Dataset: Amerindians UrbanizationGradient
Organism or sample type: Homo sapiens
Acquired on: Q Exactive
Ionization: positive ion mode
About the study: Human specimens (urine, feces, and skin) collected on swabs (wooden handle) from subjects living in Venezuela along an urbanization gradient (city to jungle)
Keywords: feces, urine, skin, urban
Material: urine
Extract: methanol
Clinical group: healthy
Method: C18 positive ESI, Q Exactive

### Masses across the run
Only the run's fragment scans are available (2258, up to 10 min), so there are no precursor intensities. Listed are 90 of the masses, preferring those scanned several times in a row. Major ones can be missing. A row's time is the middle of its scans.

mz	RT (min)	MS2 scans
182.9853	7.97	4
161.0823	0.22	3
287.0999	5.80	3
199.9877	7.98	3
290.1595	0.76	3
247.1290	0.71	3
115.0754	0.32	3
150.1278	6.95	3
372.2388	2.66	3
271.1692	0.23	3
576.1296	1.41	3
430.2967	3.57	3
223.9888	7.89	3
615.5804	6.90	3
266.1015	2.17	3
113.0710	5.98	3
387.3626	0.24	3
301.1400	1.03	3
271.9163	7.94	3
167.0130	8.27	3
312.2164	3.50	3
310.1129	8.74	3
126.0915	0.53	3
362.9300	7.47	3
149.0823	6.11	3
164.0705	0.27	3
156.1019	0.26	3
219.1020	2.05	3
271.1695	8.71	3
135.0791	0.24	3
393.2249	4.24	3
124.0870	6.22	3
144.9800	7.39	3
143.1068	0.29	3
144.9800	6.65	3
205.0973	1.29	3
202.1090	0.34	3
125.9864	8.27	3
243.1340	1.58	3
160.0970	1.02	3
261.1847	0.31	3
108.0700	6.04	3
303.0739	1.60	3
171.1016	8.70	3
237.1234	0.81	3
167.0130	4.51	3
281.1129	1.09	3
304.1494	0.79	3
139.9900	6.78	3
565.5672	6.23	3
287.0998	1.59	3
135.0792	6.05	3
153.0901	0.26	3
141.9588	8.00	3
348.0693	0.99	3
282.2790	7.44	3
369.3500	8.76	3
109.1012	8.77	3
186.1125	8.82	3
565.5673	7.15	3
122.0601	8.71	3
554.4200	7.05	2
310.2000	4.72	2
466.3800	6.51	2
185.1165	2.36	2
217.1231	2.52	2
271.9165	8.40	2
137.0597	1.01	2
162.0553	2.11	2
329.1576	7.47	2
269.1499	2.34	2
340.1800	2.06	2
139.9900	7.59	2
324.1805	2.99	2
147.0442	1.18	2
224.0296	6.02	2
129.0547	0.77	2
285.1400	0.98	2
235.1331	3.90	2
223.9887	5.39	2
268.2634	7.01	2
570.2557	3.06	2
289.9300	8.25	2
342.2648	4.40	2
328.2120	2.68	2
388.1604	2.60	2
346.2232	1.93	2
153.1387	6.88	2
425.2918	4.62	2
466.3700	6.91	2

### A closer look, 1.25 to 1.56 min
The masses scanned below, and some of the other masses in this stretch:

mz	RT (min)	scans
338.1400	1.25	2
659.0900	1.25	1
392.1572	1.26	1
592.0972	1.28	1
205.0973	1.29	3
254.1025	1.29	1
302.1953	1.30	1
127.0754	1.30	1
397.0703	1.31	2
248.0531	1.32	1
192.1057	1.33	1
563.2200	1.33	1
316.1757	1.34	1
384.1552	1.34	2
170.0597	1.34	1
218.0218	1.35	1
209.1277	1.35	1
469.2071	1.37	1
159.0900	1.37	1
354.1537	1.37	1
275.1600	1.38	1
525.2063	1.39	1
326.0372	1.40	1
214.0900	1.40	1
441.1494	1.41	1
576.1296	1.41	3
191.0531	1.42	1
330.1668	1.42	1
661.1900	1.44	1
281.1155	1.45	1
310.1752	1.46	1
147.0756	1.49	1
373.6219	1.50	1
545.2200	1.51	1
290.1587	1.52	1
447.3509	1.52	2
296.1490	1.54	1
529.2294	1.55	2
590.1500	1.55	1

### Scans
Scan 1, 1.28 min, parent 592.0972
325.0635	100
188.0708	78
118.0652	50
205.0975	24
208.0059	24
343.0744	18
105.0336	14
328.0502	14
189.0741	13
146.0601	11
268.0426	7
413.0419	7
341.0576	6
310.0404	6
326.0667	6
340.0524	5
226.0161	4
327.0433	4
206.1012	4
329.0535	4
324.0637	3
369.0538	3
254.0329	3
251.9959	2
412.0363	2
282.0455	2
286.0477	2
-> Small ions: 118.0652 C8H8N+. Tentative formulas, best first: C22H26NO16S+ 0.41. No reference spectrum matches.

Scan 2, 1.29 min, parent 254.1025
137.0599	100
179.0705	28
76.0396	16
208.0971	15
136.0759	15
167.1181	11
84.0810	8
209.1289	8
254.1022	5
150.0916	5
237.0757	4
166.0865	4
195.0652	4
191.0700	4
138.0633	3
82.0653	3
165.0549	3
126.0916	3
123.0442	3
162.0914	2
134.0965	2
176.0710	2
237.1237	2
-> C12H16NO5+; most likely C12H15NO5 as [M+H]+. No structure assigned.
Peak assignments: 76.0396 C2H6NO2+ | 84.0810 C5H10N+ | 136.0759 C8H10NO+ | 137.0599 C8H9O2+ | 150.0916 C9H12NO+ | 166.0865 C9H12NO2+ loss of C3H4O3 | 179.0705 C10H11O3+ loss of C2H5NO2 | 195.0652 C10H11O4+ loss of C2H5NO | 208.0971 C11H14NO3+ loss of CH2O2 | 237.0757 C12H13O5+ loss of NH3 | 254.1022 precursor

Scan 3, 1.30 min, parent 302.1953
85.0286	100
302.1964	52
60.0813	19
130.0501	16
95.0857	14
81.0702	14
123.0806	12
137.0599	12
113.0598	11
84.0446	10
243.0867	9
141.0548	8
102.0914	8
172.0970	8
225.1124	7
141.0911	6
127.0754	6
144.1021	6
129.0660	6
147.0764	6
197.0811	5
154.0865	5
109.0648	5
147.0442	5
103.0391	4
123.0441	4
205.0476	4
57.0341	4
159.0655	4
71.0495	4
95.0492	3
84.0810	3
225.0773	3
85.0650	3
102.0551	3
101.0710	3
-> CAR 8:1;O, C15H27NO5, [M+H]+; acylcarnitine by its class-specific fragments.
Peak assignments: 60.0813 C3H10N+ | 81.0702 C6H9+ | 84.0446 C4H6NO+ | 85.0286 C4H5O2+ | 95.0857 C7H11+ | 102.0914 C5H12NO+ | 103.0391 C4H7O3+ | 109.0648 C7H9O+ | 113.0598 C6H9O2+ | 123.0441 C7H7O2+ | 123.0806 C8H11O+ | 127.0754 C7H11O2+ | 130.0501 C5H8NO3+ | 137.0599 C8H9O2+ | 141.0548 C7H9O3+ | 141.0911 C8H13O2+ | 144.1021 C7H14NO2+ | 147.0442 C9H7O2+ | 154.0865 C8H12NO2+ | 172.0970 C8H14NO3+ | 225.1124 C12H17O4+ | 302.1964 precursor

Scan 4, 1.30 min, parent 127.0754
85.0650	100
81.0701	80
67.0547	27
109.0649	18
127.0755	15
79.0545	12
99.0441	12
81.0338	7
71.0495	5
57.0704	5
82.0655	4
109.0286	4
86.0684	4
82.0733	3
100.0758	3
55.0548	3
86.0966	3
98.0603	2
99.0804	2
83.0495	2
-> Ion formula C7H11O2+; adduct and structure open.
Peak assignments: 57.0704 C4H9+ loss of C3H2O2 | 67.0547 C5H7+ loss of C2H4O2 | 71.0495 C4H7O+ loss of C3H4O | 79.0545 C6H7+ loss of CH4O2 | 81.0338 C5H5O+ loss of C2H6O | 81.0701 C6H9+ loss of CH2O2 | 85.0650 C5H9O+ loss of C2H2O | 99.0441 C5H7O2+ loss of C2H4 | 109.0649 C7H9O+ loss of H2O | 127.0755 precursor

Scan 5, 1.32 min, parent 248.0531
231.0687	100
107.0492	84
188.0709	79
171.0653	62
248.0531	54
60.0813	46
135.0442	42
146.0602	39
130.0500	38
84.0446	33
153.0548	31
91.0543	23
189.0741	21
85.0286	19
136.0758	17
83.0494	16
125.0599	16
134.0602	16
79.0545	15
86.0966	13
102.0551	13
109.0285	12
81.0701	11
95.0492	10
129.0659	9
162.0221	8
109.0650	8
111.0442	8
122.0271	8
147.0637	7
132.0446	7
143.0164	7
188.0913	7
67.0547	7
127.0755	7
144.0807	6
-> Small ions: 130.0500 C5H8NO3+, 129.0659 C5H9N2O2+, 102.0551 C4H8NO2+, 91.0543 C7H7+, 85.0286 C4H5O2+, 84.0446 C4H6NO+, 81.0701 C6H9+, 79.0545 C6H7+, 67.0547 C5H7+, 60.0813 C3H10N+. No formula scored well. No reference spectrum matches.

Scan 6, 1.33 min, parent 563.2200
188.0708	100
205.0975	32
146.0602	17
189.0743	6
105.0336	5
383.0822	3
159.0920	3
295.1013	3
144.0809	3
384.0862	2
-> Tentative formulas, best first: C22H35N4O13+ 0.10. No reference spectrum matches.

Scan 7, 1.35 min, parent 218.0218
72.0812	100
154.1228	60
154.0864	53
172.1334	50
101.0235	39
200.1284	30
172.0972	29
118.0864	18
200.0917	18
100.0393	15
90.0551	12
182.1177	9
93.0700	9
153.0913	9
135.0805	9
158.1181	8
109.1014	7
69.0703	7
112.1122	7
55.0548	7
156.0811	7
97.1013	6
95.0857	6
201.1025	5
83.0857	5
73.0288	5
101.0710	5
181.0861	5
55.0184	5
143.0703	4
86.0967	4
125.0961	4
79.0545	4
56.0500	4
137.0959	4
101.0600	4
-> Small ions: 101.0235 C4H5O3+, 100.0393 C4H6NO2+, 90.0551 C3H8NO2+, 73.0288 C3H5O2+, 69.0703 C5H9+, 55.0548 C4H7+. No formula scored well. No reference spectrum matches.

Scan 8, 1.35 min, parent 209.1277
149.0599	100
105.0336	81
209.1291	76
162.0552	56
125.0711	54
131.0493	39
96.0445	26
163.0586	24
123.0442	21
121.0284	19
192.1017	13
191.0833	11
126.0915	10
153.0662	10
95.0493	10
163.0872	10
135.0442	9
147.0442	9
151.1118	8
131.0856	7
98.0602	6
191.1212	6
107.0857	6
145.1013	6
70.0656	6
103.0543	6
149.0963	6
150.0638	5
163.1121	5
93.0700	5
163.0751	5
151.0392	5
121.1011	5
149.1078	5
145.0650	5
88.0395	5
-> Ion formula C11H17N2O2+; adduct and structure open.
Peak assignments: 70.0656 C4H8N+ | 88.0395 C3H6NO2+ | 93.0700 C7H9+ | 95.0493 C6H7O+ | 96.0445 C5H6NO+ | 98.0602 C5H8NO+ | 103.0543 C8H7+ | 105.0336 C7H5O+ | 107.0857 C8H11+ | 121.0284 C7H5O2+ loss of C4H12N2 | 121.1011 C9H13+ loss of C2H4N2O2 | 123.0442 C7H7O2+ loss of C4H10N2 | 125.0711 C6H9N2O+ loss of C5H8O | 126.0915 C7H12NO+ loss of C4H5NO | 131.0493 C9H7O+ | 131.0856 C10H11+ loss of CH6N2O2 | 135.0442 C8H7O2+ loss of C3H10N2 | 145.0650 C10H9O+ | 149.0599 C9H9O2+ loss of C2H8N2 | 149.0963 C10H13O+ loss of CH4N2O | 149.1078 C9H13N2+ loss of C2H4O2 | 151.1118 C10H15O+ loss of CH2N2O | 153.0662 C7H9N2O2+ loss of C4H8 | 163.0751 C10H11O2+ loss of CH6N2 | 163.0872 C9H11N2O+ loss of C2H6O | 192.1017 C11H14NO2+ loss of NH3 | 209.1291 precursor

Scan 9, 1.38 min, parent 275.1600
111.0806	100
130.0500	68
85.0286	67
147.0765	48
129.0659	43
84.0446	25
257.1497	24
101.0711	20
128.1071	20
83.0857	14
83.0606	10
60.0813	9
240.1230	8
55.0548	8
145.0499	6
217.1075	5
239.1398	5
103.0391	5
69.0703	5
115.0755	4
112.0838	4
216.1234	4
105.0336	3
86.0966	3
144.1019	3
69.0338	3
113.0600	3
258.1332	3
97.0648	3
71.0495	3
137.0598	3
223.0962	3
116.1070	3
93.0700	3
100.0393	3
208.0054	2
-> C12H23N2O5+; most likely C12H22N2O5 as [M+H]+. No structure assigned.
Peak assignments: 55.0548 C4H7+ | 60.0813 C3H10N+ | 69.0703 C5H9+ | 83.0606 C4H7N2+ | 83.0857 C6H11+ | 84.0446 C4H6NO+ | 85.0286 C4H5O2+ | 101.0711 C4H9N2O+ | 103.0391 C4H7O3+ | 111.0806 C7H11O+ | 115.0755 C6H11O2+ | 128.1071 C7H14NO+ | 129.0659 C5H9N2O2+ | 130.0500 C5H8NO3+ | 145.0499 C6H9O4+ | 147.0765 C5H11N2O3+ | 217.1075 C10H17O5+ loss of C2H6N2 | 239.1398 C12H19N2O3+ loss of 2 H2O | 240.1230 C12H18NO4+ loss of H2O + NH3 | 257.1497 C12H21N2O4+ loss of H2O

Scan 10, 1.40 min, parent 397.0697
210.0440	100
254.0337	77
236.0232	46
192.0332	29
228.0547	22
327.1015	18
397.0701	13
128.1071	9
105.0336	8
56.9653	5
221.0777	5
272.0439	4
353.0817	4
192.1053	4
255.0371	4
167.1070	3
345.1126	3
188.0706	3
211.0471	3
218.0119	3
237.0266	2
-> Tentative formulas, best first: C16H17N2O8S+ 0.37. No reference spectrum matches.

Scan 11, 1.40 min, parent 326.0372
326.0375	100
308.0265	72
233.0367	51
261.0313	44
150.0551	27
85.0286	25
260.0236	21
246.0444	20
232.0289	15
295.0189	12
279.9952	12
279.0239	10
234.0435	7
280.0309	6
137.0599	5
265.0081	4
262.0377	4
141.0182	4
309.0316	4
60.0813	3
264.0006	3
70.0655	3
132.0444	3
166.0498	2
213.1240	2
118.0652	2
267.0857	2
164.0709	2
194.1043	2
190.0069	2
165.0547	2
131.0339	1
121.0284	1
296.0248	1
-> Likely Urothion, CSc1c(C(O)CO)sc2nc3nc(N)[nH]c(=O)c3nc12 (C11H11N5O3S2, [M+H]+).
Peak assignments: 70.0655 C4H8N+ | 85.0286 C4H5O2+ | 137.0599 C8H9O2+ | 150.0551 C8H8NO2+ | 232.0289 C9H6N5OS+ loss of C2H6O2S | 233.0367 C9H7N5OS+• | 234.0435 C9H8N5OS+ loss of C2H4O2S | 246.0444 C10H8N5OS+ loss of CH4O2S | 260.0236 C10H6N5O2S+ | 261.0313 C10H7N5O2S+• | 264.0006 C9H6N5OS2+ loss of C2H6O2 | 279.0239 C10H9N5OS2+• | 279.9952 C9H6N5O2S2+ loss of C2H6O | 280.0309 C10H10N5OS2+ loss of CH2O2 | 295.0189 C10H9N5O2S2+• | 308.0265 C11H10N5O2S2+ loss of H2O | 326.0375 precursor
Ranked candidates for C11H11N5O3S2 [M+H]+: Urothion, CSc1c(C(O)CO)sc2nc3nc(N)[nH]c(=O)c3nc12 (0.77) | none of these (0.23)

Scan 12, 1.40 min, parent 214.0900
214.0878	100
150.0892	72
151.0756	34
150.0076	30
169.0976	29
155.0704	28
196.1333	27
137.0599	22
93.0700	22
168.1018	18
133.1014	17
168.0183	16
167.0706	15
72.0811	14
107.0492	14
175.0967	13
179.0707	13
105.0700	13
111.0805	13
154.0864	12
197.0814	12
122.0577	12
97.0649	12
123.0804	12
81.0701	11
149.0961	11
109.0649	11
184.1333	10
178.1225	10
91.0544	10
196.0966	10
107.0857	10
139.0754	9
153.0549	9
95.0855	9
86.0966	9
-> Small ions: 133.1014 C10H13+, 107.0857 C8H11+, 105.0700 C8H9+, 95.0855 C7H11+, 93.0700 C7H9+, 91.0544 C7H7+, 86.0966 C5H12N+, 81.0701 C6H9+, 72.0811 C4H10N+. No formula scored well. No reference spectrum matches.

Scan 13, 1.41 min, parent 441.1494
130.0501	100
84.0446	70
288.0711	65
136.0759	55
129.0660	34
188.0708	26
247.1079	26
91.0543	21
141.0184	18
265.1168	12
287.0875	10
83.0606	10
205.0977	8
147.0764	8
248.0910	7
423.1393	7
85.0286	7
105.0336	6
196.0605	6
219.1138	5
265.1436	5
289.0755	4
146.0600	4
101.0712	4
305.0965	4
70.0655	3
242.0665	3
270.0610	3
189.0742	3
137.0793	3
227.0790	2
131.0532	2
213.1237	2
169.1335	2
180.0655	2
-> C19H25N2O10+; most likely C19H24N2O10 as [M+H]+. No structure assigned. Likely class: Carboxylic acids and derivatives.
Peak assignments: 83.0606 C4H7N2+ | 84.0446 C4H6NO+ | 85.0286 C4H5O2+ | 91.0543 C7H7+ | 101.0712 C4H9N2O+ | 105.0336 C7H5O+ | 129.0660 C5H9N2O2+ | 130.0501 C5H8NO3+ | 136.0759 C8H10NO+ | 141.0184 C6H5O4+ | 146.0600 C9H8NO+ | 147.0764 C5H11N2O3+ | 188.0708 C11H10NO2+ | 196.0605 C9H10NO4+ | 205.0977 C11H13N2O2+ | 219.1138 C12H15N2O2+ | 247.1079 C13H15N2O3+ | 248.0910 C13H14NO4+ | 265.1436 C15H21O4+ | 287.0875 C11H15N2O7+ | 288.0711 C11H14NO8+ | 423.1393 C19H23N2O9+ loss of H2O
Ranked candidates for C19H24N2O10 [M+H]+: NC(=O)CCC(NC(=O)Cc1ccccc1)C(=O)OC1OC(C(=O)O)C(O)C(O)C1O (in silico) (0.13) | none of these (0.87)

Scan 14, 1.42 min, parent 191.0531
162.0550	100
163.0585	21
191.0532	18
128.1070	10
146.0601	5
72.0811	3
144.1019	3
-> Likely Kynurenic acid, O=C(O)c1cc(=O)c2ccccc2[nH]1 (C10H7NO3, [M+H]+). The selected precursor is its M+1 isotope peak.

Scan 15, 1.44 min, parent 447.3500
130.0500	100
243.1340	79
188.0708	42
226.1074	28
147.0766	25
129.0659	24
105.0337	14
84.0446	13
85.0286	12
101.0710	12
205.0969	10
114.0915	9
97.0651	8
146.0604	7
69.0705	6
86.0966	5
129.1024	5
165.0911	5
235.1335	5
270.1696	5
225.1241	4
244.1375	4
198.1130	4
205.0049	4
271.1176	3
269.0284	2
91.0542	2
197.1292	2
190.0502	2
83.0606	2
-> Small ions: 147.0766 C5H11N2O3+, 130.0500 C5H8NO3+, 129.0659 C5H9N2O2+, 101.0710 C4H9N2O+, 86.0966 C5H12N+, 85.0286 C4H5O2+, 84.0446 C4H6NO+, 69.0705 C5H9+. No formula scored well. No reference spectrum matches.

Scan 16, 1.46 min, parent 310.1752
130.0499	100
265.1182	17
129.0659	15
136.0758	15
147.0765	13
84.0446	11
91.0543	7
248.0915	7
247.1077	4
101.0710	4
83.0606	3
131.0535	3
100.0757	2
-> Best ion formula, uncertain: C15H24N3O4+.
Peak assignments: 84.0446 C4H6NO+ | 91.0543 C7H7+ | 129.0659 C5H9N2O2+ | 130.0499 C5H8NO3+ | 136.0758 C8H10NO+ | 147.0765 C5H11N2O3+ | 247.1077 C13H15N2O3+ | 265.1182 C13H17N2O4+ loss of C2H7N

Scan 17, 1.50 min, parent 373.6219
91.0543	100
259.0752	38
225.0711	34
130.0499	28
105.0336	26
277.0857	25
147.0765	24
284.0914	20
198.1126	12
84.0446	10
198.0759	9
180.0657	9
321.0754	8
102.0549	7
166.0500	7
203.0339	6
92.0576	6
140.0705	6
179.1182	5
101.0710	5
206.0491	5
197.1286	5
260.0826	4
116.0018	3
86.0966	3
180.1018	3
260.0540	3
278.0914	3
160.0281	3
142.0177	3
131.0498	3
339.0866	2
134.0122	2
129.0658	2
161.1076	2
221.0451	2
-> Small ions: 147.0765 C5H11N2O3+, 130.0499 C5H8NO3+, 102.0549 C4H8NO2+, 91.0543 C7H7+, 84.0446 C4H6NO+. No formula scored well. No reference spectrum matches.

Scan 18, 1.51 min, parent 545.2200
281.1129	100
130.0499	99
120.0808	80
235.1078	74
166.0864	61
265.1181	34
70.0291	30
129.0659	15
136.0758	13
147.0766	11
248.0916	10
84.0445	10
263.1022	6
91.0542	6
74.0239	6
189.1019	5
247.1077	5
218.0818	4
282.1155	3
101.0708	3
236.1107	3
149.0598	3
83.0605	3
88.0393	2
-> Small ions: 147.0766 C5H11N2O3+, 130.0499 C5H8NO3+, 129.0659 C5H9N2O2+, 120.0808 C8H10N+, 91.0542 C7H7+, 84.0445 C4H6NO+, 74.0239 C2H4NO2+, 70.0291 C3H4NO+. No formula scored well. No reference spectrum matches.

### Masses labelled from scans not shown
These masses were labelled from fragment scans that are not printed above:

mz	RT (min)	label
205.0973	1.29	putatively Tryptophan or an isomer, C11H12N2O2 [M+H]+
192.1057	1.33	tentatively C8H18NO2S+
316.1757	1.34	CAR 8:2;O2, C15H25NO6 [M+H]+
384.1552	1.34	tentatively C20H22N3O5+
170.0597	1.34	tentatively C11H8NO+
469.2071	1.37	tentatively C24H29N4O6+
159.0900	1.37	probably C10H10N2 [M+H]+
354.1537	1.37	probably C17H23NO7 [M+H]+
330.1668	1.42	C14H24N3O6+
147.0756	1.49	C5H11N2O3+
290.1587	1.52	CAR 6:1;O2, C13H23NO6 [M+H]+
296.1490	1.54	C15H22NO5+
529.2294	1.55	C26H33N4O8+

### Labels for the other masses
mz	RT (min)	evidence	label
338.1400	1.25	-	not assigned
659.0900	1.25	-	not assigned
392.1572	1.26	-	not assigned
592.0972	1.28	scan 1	not assigned
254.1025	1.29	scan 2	probably C12H15NO5 [M+H]+
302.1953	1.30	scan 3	CAR 8:1;O, C15H27NO5 [M+H]+
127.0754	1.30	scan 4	C7H11O2+
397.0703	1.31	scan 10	not assigned
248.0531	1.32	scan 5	not assigned
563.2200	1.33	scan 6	not assigned
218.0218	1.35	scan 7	not assigned
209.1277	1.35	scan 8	C11H17N2O2+
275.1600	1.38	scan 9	probably C12H22N2O5 [M+H]+
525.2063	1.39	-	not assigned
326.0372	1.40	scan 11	likely Urothion, C11H11N5O3S2 [M+H]+
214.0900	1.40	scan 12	not assigned
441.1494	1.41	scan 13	probably C19H24N2O10 [M+H]+
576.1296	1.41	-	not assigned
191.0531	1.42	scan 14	perhaps an isotope peak of C10H8NO3+
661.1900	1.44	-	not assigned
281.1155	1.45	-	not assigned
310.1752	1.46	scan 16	tentatively C15H24N3O4+
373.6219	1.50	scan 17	not assigned
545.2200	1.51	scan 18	not assigned
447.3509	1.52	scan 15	not assigned
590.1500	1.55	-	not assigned